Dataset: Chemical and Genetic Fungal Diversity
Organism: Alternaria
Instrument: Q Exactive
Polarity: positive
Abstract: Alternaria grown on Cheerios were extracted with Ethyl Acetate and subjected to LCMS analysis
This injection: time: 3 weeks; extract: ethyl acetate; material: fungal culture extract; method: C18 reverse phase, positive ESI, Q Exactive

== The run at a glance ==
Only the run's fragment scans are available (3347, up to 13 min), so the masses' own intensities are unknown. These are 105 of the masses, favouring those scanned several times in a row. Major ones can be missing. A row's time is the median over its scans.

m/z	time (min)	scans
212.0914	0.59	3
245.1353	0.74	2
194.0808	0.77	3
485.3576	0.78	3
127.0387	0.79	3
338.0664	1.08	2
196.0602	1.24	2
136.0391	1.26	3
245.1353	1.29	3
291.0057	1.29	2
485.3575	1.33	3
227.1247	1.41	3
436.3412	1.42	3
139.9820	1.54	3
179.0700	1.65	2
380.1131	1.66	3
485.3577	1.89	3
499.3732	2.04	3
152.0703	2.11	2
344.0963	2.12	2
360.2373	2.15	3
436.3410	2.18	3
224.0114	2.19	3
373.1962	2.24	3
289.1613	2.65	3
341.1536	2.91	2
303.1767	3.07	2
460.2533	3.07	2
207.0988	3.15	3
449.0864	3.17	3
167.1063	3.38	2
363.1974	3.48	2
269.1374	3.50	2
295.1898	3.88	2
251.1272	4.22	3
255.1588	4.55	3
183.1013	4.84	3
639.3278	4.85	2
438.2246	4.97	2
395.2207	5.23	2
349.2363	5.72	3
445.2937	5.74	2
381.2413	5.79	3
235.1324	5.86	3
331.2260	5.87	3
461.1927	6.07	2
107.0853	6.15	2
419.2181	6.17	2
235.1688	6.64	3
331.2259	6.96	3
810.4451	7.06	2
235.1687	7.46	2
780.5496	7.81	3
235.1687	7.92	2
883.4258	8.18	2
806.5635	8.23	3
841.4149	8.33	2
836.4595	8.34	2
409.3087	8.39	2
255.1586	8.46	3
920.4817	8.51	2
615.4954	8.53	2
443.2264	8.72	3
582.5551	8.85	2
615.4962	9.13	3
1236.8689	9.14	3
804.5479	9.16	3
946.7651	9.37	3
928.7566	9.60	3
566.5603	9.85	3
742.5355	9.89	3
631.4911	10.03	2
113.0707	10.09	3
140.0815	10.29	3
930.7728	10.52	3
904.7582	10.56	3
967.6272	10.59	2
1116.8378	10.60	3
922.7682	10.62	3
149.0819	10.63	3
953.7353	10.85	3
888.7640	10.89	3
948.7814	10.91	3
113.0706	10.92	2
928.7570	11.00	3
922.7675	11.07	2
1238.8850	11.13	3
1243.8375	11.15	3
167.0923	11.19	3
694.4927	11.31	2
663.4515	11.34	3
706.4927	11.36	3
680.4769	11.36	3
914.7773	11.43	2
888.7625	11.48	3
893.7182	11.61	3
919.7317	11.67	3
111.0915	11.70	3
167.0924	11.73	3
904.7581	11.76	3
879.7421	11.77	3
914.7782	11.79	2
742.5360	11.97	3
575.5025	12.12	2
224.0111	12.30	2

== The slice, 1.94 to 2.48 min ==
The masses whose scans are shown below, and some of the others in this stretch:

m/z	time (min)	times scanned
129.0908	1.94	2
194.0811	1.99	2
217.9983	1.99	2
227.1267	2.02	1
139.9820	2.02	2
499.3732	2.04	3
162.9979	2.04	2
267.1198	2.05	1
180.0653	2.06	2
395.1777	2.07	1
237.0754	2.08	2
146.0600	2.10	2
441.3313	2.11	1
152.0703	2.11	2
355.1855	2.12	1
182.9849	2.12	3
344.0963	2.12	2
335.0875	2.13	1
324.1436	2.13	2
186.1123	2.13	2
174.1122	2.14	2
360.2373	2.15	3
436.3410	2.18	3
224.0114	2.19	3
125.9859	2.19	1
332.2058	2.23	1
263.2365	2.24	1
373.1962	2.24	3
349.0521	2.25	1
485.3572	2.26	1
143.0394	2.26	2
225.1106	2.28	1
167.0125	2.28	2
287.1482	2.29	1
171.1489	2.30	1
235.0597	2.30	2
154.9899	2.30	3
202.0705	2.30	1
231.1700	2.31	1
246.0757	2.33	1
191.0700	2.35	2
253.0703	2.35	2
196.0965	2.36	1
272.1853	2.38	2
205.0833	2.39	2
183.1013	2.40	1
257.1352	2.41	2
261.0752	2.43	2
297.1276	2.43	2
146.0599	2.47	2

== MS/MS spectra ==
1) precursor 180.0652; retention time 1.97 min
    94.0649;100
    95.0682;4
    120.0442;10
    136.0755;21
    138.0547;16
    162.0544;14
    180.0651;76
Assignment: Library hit: 4-Acetamidobenzoic acid; C9H9NO3; [M+H]+; CC(=O)Nc1ccc(C(=O)O)cc1.

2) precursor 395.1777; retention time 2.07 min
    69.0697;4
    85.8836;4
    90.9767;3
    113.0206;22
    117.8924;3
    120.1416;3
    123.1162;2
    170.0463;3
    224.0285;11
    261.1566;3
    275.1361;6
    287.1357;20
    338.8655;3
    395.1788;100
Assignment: The ion is C17H28N2NaO7+. Another ion of the same compound would help confirm this. Estimated probability 0.97.

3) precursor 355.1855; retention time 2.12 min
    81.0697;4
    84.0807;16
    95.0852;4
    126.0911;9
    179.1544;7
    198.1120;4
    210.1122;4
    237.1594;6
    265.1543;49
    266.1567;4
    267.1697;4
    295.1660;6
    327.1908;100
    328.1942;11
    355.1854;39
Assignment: The ion is C17H27N2O6+. Estimated probability 0.99.

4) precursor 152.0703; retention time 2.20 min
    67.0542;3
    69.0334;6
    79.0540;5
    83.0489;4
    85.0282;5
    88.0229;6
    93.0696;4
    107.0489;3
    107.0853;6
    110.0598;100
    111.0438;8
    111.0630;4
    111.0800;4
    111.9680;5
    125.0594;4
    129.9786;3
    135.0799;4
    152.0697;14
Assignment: Precursor loses C2H2O to 110.0598. [M+H]+ of C8H9NO2; best candidate, uncertain: Acetaminophen, CC(=O)Nc1ccc(O)cc1. Estimated probability 0.50.
Structure candidates for C8H9NO2 [M+H]+, most likely first:
- Acetaminophen, CC(=O)Nc1ccc(O)cc1 (0.50)
- 3-Acetamidophenol, CC(=O)Nc1cccc(O)c1 (0.13)
- N-(6-oxocyclohexa-1,4-dien-1-yl)acetamide, CC(=O)NC1=CCC=CC1=O (0.03)
- not listed (0.34)

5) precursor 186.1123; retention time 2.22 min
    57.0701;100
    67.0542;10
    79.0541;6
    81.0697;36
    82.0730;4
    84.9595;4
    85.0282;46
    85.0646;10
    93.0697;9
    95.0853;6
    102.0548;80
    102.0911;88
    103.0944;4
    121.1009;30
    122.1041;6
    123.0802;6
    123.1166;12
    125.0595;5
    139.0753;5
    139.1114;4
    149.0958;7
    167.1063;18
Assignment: Precursor loses C5H7NO3 to 57.0701. C9H16NO3+; most likely C9H15NO3 as [M+H]+. No structure assigned. Estimated probability 0.83.
Structure candidates for C9H15NO3 [M+H]+, most likely first:
- CC(=O)CC(=O)NC(=O)CC(C)C (in silico) (0.07)
- 2-methyl-N-(3-oxobutanoyl)butanamide, CCC(C)C(=O)NC(=O)CC(C)=O (0.06)
- N-(3-oxobutanoyl)pentanamide, CCCCC(=O)NC(=O)CC(C)=O (0.04)
- not listed (0.83)

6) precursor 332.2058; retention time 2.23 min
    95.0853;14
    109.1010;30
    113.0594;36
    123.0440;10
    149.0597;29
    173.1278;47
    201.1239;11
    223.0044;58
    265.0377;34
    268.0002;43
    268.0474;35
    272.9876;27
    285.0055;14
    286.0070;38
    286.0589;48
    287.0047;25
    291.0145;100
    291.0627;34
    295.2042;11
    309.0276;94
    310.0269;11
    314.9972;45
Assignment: Tentative composition C16H30NO6+. A better scan would help confirm this. Much of the strong signal is not assigned to this ion.

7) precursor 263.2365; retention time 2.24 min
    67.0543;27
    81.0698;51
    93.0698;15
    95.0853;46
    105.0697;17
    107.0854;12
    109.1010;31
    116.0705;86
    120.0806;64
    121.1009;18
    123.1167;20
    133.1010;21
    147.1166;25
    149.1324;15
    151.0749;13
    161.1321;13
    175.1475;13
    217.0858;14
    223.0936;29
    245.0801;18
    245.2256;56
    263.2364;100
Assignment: Precursor loses H2O to 245.2256. By mass alone: 147.1166 C11H15+, 109.1010 C8H13+, 95.0853 C7H11+, 81.0698 C6H9+, 67.0543 C5H7+. No formula scored well. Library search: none.

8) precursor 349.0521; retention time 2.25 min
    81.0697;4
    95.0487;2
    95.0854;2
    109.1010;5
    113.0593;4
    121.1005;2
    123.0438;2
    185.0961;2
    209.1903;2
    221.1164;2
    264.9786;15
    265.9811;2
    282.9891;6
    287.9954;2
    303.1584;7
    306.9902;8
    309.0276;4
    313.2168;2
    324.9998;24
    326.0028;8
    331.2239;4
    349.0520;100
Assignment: Tentative composition C14H14NaO9+. Another ion of the same compound would help confirm this.

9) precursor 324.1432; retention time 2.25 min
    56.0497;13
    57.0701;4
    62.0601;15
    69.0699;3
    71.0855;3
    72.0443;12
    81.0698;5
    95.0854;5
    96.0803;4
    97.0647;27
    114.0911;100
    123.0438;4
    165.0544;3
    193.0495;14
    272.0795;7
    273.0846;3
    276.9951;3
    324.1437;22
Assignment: C16H22NO6+; most likely C16H21NO6 as [M+H]+. No structure assigned. Estimated probability 0.73.

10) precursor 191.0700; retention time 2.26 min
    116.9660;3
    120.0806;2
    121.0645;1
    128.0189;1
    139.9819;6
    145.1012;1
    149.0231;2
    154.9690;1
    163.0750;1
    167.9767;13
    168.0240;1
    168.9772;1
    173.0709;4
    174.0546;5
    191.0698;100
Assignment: Probably not a sample metabolite as such: calcium adduct ion, CaC5H15N2O3+. Estimated probability 0.59.

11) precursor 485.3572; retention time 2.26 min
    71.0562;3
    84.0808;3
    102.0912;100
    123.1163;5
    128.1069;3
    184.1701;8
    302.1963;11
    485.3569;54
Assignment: [M+H]+ of C26H48N2O6, probably CC1(C)CC(OC(=O)CCC(=O)OC2CC(C)(C)N(CCO)C(C)(C)C2)CC(C)(C)N1CCO. Estimated probability 0.72.
Structure candidates for C26H48N2O6 [M+H]+, most likely first:
- CC1(C)CC(OC(=O)CCC(=O)OC2CC(C)(C)N(CCO)C(C)(C)C2)CC(C)(C)N1CCO (0.72)
- CCON1C(C)(C)CC(OC(=O)CCC(=O)OC2CC(C)(C)N(OCC)C(C)(C)C2)CC1(C)C (0.04)
- not listed (0.24)

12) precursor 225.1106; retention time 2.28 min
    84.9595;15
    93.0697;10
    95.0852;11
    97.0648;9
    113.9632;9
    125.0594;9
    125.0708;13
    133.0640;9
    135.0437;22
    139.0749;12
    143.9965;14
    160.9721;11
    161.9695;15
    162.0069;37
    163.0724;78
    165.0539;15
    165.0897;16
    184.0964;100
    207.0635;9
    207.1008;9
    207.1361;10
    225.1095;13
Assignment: Precursor loses C2H4O2 to 165.0897. Tentative composition C12H17O4+. A better scan would help confirm this. Much of the strong signal is not assigned to this ion.

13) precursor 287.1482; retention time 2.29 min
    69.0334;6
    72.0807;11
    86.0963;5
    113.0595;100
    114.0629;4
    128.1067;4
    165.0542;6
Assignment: [M+H]+ of C14H22O6; best candidate, uncertain: C=C(C)C(=O)OCCOCCOCCOC(=O)C(=C)C. Estimated probability 0.64.
Structure candidates for C14H22O6 [M+H]+, most likely first:
- C=C(C)C(=O)OCCOCCOCCOC(=O)C(=C)C (0.64)
- not listed (0.36)

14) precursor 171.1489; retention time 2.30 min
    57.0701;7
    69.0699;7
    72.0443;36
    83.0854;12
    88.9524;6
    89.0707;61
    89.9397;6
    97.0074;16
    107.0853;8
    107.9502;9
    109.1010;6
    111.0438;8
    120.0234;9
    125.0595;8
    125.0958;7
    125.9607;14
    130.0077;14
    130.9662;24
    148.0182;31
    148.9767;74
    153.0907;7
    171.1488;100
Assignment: Tentative composition C9H19N2O+.

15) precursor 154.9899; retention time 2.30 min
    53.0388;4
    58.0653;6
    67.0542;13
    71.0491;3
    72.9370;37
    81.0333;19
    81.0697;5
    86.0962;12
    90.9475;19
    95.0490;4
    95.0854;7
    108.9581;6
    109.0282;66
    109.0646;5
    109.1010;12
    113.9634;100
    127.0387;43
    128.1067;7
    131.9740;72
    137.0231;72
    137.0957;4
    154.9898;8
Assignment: Probably not a sample metabolite as such: iron adduct ion, FeC4H7N2O+. Estimated probability 0.93.

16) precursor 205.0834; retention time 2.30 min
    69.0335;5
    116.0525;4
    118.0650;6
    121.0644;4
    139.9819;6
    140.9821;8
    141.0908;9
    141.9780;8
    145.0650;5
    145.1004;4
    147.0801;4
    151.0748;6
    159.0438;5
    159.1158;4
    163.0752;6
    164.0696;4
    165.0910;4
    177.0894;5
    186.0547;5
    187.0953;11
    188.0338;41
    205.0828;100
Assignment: Precursor loses CO to 177.0894. Tentative composition C10H14NaO3+. A better scan would help confirm this.

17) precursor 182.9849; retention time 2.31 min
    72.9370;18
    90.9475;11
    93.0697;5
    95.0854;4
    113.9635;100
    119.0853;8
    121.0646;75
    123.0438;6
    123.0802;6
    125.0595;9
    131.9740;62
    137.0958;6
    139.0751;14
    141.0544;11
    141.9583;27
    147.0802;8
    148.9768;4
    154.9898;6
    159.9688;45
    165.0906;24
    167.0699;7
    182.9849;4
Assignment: Probably not a sample metabolite as such: iron adduct ion, FeC5H7N2O2+. A better scan would help confirm this. Estimated probability 0.92.

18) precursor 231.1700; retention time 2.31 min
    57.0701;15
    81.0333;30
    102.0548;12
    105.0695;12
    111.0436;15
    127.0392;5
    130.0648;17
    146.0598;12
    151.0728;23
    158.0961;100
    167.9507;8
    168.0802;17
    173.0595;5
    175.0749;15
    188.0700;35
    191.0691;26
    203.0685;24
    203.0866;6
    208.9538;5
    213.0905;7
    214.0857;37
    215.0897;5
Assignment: Tentative composition C11H23N2O3+. A better scan would help confirm this. Much of the strong signal is not assigned to this ion.

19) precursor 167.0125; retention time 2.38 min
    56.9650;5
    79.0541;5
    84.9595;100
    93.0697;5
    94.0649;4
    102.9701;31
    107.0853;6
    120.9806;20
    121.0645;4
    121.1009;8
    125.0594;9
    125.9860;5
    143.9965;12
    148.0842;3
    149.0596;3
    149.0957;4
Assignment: Reads as inorganic or metal-containing ion. Estimated probability 0.80.

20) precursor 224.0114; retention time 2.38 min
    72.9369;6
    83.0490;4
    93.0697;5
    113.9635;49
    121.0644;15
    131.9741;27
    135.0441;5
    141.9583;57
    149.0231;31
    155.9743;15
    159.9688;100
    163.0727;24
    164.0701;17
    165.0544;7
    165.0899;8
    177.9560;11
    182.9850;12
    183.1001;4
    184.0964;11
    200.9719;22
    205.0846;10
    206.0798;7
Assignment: Probably not a sample metabolite as such: iron adduct ion, FeC7H10N3O2+. Estimated probability 0.88.

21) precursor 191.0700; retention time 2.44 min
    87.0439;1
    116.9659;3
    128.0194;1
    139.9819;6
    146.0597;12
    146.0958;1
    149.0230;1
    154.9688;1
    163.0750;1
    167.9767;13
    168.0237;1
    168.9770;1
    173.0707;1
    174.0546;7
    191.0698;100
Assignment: Precursor loses C3H6 to 149.0230. The ion is C11H11O3+. A better scan would help confirm this.

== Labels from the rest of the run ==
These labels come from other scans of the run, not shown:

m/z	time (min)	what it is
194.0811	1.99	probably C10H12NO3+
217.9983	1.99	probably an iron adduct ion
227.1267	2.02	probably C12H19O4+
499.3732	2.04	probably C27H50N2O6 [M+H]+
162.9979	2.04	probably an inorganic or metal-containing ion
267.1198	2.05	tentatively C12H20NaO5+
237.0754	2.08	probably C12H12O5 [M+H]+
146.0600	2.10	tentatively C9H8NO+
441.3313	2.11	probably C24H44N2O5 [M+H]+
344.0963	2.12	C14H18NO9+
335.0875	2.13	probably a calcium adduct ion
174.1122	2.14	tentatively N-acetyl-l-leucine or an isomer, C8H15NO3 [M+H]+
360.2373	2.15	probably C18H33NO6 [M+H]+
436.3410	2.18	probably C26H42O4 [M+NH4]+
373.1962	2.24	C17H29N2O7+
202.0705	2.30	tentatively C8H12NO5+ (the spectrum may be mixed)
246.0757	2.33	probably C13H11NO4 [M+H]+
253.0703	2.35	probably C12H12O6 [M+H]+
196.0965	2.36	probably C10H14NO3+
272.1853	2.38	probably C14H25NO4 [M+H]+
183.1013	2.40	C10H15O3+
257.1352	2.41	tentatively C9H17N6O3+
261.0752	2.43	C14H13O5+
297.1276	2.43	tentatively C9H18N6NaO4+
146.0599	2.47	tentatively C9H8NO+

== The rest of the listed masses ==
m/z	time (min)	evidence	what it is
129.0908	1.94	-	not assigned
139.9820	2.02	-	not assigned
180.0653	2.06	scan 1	putatively 4-Acetamidobenzoic acid, C9H9NO3 [M+H]+
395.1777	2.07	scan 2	probably C17H28N2NaO7+
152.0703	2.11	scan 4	tentatively Acetaminophen, C8H9NO2 [M+H]+
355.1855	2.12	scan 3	C17H27N2O6+
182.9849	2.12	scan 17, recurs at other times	probably an iron adduct ion (perhaps background, or a peak's tail)
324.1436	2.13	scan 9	probably C16H21NO6 [M+H]+
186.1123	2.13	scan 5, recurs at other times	probably C9H15NO3 [M+H]+ (perhaps background, or a peak's tail)
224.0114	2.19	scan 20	probably an iron adduct ion
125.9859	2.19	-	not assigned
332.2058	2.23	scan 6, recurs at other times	tentatively C16H30NO6+ (the spectrum may be mixed) (perhaps background, or a peak's tail)
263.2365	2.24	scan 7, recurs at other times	not assigned (perhaps background, or a peak's tail)
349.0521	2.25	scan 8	tentatively C14H14NaO9+
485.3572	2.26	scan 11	likely CC1(C)CC(OC(=O)CCC(=O)OC2CC(C)(C)N(CCO)C(C)(C)C2)CC(C)(C)N1CCO, C26H48N2O6 [M+H]+, usually a lab contaminant
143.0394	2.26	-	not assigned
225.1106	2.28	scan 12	tentatively C12H17O4+ (the spectrum may be mixed)
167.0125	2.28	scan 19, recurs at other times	probably an inorganic or metal-containing ion (perhaps background, or a peak's tail)
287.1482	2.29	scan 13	tentatively C=C(C)C(=O)OCCOCCOCCOC(=O)C(=C)C, C14H22O6 [M+H]+, usually a lab contaminant
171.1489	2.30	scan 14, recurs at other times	tentatively C9H19N2O+ (perhaps background, or a peak's tail)
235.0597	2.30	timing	probably [M+H-H2O]+ of the molecule that gives 253.0703 (C12H12O6)
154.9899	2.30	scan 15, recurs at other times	probably an iron adduct ion (perhaps background, or a peak's tail)
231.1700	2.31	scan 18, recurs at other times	tentatively C11H23N2O3+ (the spectrum may be mixed) (perhaps background, or a peak's tail)
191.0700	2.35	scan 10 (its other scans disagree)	probably a calcium adduct ion
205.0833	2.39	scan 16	tentatively C10H14NaO3+

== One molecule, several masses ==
- At 2.35 min, 2 masses probably come from one molecule, C12H12O6: 253.0703 [M+H]+ and 235.0597 [M+H-H2O]+.